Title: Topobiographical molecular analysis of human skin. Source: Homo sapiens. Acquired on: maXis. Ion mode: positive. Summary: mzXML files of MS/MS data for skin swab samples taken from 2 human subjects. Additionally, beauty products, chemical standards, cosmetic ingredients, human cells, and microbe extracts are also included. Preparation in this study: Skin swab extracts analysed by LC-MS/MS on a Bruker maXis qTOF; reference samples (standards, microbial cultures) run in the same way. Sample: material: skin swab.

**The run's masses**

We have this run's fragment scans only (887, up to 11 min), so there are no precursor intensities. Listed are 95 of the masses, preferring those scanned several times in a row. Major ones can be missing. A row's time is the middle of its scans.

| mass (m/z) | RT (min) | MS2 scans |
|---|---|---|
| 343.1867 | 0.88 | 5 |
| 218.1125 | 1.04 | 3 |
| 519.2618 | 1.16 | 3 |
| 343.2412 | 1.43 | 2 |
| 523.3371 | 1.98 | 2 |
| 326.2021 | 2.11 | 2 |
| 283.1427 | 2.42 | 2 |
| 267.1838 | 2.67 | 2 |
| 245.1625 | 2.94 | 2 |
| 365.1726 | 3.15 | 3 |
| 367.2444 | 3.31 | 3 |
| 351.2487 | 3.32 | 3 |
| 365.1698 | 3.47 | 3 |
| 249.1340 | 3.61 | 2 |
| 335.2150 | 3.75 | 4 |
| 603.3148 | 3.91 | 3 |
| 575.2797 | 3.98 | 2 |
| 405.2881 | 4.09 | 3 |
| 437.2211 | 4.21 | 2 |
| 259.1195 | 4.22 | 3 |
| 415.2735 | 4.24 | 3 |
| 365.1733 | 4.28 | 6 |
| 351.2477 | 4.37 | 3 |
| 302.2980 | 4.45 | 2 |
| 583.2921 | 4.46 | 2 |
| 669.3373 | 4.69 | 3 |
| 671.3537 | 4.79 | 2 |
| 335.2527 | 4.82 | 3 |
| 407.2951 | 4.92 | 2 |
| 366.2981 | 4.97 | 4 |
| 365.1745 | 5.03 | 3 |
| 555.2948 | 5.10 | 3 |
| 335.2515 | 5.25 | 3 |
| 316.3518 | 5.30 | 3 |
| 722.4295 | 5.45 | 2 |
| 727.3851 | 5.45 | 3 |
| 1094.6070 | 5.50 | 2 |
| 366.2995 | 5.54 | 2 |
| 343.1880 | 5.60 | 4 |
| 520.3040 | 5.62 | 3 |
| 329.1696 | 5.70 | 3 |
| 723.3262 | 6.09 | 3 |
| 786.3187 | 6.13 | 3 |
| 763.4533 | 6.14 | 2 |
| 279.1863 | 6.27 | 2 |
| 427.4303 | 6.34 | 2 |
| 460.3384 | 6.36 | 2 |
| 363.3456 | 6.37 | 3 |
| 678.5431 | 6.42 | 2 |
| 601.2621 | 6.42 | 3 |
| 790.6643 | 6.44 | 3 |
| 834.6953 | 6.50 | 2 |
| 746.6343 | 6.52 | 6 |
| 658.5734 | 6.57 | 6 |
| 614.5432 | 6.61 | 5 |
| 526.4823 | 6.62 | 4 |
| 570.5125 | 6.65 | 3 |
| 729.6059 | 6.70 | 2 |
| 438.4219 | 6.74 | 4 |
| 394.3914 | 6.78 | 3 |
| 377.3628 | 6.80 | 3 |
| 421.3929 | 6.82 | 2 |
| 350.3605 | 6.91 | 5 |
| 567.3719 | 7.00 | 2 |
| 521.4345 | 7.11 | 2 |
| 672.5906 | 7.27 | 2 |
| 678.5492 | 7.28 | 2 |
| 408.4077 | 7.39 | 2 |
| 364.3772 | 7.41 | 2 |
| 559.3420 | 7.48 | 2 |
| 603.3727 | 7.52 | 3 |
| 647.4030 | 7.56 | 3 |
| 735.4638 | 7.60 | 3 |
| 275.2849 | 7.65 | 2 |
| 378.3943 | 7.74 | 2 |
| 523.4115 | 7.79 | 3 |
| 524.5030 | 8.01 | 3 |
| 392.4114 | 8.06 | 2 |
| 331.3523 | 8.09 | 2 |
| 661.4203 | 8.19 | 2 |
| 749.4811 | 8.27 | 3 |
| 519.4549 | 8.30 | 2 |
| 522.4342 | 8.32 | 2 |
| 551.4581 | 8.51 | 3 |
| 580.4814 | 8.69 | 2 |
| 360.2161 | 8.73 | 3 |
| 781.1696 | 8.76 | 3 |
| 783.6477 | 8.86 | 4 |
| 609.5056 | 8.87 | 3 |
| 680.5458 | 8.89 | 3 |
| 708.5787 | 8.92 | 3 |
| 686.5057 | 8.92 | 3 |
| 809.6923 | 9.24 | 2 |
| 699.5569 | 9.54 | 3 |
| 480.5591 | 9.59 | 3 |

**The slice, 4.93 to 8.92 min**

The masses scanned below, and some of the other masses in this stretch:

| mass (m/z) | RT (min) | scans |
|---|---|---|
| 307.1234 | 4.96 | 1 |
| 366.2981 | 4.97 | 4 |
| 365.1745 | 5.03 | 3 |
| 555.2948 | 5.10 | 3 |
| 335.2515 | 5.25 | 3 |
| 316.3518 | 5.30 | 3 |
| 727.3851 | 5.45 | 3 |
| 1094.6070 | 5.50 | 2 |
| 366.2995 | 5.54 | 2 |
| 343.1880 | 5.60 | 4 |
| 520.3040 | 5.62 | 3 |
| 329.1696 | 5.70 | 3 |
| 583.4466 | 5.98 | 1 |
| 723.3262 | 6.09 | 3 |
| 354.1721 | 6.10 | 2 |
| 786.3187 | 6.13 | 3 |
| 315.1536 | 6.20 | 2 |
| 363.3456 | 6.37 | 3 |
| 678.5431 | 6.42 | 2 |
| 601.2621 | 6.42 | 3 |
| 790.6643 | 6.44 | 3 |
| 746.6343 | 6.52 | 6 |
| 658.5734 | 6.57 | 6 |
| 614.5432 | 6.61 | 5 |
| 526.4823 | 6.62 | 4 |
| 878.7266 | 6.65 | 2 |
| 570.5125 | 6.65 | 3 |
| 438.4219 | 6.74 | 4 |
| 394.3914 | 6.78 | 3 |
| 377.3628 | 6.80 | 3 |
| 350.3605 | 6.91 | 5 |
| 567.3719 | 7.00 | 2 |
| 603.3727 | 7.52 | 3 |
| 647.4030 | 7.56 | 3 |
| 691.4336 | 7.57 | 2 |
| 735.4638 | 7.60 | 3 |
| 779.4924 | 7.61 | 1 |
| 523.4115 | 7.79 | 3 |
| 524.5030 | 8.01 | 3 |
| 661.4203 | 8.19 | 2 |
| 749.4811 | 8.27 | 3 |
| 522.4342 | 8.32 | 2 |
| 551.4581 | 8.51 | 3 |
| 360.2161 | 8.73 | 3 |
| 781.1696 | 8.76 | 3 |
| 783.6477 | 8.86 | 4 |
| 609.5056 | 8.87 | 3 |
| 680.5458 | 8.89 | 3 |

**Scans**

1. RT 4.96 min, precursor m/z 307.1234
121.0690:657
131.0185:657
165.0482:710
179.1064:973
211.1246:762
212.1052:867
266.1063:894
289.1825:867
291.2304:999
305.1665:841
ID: Tentative composition C14H19N4O2S+. The call may need more than this one scan.

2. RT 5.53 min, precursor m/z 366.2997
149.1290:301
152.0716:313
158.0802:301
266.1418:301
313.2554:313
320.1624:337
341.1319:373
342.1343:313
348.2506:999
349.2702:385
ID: Tentative composition C22H40NO3+.

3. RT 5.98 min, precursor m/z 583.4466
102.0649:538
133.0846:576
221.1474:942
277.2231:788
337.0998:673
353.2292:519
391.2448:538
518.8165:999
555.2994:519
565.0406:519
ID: Tentative composition C30H63O10+. A better scan would help confirm this.

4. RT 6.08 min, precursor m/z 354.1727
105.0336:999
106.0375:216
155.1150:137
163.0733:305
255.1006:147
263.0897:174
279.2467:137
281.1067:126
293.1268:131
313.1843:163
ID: Tentative composition C21H24NO4+. A better scan would help confirm this. Estimated probability 0.69.
Peak formulas, by exact mass:
  255.1006 = C16H15O3+ loss of C5H9NO
  163.0733 = C10H11O2+ loss of C11H13NO2
  105.0336 = C7H5O+

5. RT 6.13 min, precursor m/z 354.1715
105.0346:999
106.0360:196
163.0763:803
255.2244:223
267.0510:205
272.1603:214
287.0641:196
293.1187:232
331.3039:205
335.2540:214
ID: Tentative composition C21H24NO4+. A better scan would help confirm this. Estimated probability 0.76.
Peak formulas, by exact mass:
  293.1187 = C19H17O3+ loss of C2H7NO
  272.1603 = C17H22NO2+ loss of C4H2O2
  163.0763 = C10H11O2+ loss of C11H13NO2
  105.0346 = C7H5O+

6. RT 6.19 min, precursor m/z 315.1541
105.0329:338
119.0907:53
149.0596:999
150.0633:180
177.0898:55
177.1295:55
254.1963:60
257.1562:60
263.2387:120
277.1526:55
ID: Tentative composition C17H24NaO4+. Estimated probability 0.54.
Chance of each structure for C17H24O4 [M+Na]+:
  2-octanoyloxyethyl benzoate, CCCCCCCC(=O)OCCOC(=O)c1ccccc1 19%
  2-(2-ethylhexanoyloxy)ethyl benzoate, CCCCC(CC)C(=O)OCCOC(=O)c1ccccc1 5%
  not listed 76%
Peak formulas, by exact mass:
  177.0898 = C11H13O2+ loss of C6H11NaO2
  149.0596 = C9H9O2+ loss of C8H15NaO2
  105.0329 = C7H5O+

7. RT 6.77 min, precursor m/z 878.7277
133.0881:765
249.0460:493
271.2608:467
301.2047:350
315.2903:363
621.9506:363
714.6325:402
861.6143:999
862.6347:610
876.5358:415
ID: Tentative composition C56H96NO6+. A better scan would help confirm this.

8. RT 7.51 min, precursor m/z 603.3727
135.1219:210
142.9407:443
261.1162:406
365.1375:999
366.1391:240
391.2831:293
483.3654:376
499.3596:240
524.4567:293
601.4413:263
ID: Tentative composition C28H59O11S+. Another ion of the same compound would help confirm this.

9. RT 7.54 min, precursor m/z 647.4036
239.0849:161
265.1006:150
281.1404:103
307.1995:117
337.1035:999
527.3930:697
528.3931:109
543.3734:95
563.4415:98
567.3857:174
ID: Tentative composition C30H63O12S+. Another ion of the same compound would help confirm this.

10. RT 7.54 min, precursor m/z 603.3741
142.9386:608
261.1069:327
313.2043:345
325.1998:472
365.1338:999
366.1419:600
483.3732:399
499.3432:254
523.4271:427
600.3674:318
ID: Tentative composition C28H59O11S+. Another ion of the same compound would help confirm this.

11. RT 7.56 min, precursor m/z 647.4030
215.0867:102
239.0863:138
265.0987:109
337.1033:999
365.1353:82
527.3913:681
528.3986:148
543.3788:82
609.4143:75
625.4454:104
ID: Tentative composition C30H63O12S+. Another ion of the same compound would help confirm this.

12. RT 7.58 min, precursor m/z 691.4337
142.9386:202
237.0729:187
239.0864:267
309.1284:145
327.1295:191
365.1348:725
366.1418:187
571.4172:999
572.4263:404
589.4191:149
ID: Tentative composition C34H68KO11+. Another ion of the same compound would help confirm this. Estimated probability 0.62.
Peak formulas, by exact mass:
  571.4172 = C32H59O8+
  327.1295 = C12H23O10+
  237.0729 = C12H13O5+
  142.9386 = C2KO5+

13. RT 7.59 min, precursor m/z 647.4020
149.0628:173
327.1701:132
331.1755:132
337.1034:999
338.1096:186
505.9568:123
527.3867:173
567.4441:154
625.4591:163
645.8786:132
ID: Tentative composition C30H63O12S+. Another ion of the same compound would help confirm this.

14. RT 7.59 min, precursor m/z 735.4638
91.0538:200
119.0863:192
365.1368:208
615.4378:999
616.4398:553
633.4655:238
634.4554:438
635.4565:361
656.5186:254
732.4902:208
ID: Tentative composition C36H72KO12+. Another ion of the same compound would help confirm this.

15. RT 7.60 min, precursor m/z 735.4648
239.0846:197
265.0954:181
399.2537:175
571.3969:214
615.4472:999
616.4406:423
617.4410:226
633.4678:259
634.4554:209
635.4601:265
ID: Tentative composition C36H72KO12+. Another ion of the same compound would help confirm this.

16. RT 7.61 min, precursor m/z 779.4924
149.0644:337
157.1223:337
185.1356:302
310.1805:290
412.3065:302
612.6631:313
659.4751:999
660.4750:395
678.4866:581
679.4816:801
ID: Tentative composition C38H76KO13+. Another ion of the same compound would help confirm this. Estimated probability 0.63.
Peak formulas, by exact mass:
  157.1223 = C9H17O2+

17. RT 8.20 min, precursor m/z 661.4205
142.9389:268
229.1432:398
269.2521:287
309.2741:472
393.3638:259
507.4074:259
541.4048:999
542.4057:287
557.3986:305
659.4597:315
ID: Tentative composition C31H65O12S+. Another ion of the same compound would help confirm this.

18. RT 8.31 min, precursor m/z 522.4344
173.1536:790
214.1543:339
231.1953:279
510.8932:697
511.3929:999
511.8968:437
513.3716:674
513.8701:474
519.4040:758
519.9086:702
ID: Composition C28H60NO7+; not identified further. A better scan would help confirm this.

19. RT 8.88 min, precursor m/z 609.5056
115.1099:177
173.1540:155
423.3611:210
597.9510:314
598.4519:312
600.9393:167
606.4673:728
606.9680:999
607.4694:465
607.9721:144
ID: Tentative composition C32H69N2O8+. Another ion of the same compound would help confirm this.

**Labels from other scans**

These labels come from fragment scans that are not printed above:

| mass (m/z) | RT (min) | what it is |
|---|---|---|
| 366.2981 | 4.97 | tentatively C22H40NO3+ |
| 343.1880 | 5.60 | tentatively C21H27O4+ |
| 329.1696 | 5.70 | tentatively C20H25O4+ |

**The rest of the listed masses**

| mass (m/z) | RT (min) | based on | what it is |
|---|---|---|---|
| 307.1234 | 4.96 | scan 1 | tentatively C14H19N4O2S+ |
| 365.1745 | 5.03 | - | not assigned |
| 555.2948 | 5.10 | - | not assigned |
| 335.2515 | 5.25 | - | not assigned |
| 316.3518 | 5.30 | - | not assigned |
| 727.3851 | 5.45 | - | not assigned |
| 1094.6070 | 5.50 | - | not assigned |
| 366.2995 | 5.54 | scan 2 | tentatively C22H40NO3+ |
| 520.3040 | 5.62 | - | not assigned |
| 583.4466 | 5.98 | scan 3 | tentatively C30H63O10+ |
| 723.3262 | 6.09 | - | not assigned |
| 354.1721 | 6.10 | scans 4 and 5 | tentatively C21H24NO4+ |
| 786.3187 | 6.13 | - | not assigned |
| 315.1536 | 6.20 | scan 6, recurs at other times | tentatively C17H24NaO4+ (perhaps background, or a peak's tail) |
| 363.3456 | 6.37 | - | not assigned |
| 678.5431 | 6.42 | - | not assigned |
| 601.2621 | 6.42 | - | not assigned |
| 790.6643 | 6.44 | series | probably an ethoxylated polymer, one of a series with steps of C2H4O |
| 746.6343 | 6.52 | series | probably an ethoxylated polymer, one of a series with steps of C2H4O |
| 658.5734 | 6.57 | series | probably an ethoxylated polymer, one of a series with steps of C2H4O |
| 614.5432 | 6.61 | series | probably an ethoxylated polymer, one of a series with steps of C2H4O |
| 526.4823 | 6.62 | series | probably an ethoxylated polymer, one of a series with steps of C2H4O |
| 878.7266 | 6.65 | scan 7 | tentatively C56H96NO6+ |
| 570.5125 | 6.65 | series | probably an ethoxylated polymer, one of a series with steps of C2H4O |
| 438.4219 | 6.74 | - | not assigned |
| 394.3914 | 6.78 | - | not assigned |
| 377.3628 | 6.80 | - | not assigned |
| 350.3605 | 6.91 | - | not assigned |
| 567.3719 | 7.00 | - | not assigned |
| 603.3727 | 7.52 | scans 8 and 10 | tentatively C28H59O11S+, in a PEG-type series, so probably a contaminant |
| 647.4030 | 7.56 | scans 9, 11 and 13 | tentatively C30H63O12S+, in a PEG-type series, so probably a contaminant |
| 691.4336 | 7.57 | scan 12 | tentatively C34H68KO11+, in a PEG-type series, so probably a contaminant |
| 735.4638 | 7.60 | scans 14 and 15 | tentatively C36H72KO12+, in a PEG-type series, so probably a contaminant |
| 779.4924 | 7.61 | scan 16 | tentatively C38H76KO13+, in a PEG-type series, so probably a contaminant |
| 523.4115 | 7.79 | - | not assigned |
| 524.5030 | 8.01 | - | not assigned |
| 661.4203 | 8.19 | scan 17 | tentatively C31H65O12S+, in a PEG-type series, so probably a contaminant |
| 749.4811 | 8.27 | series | probably an ethoxylated polymer, one of a series with steps of C2H4O |
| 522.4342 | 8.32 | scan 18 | probably C28H60NO7+ |
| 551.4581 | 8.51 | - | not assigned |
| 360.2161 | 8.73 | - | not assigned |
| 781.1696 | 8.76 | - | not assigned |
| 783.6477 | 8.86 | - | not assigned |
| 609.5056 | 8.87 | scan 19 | tentatively C32H69N2O8+ |
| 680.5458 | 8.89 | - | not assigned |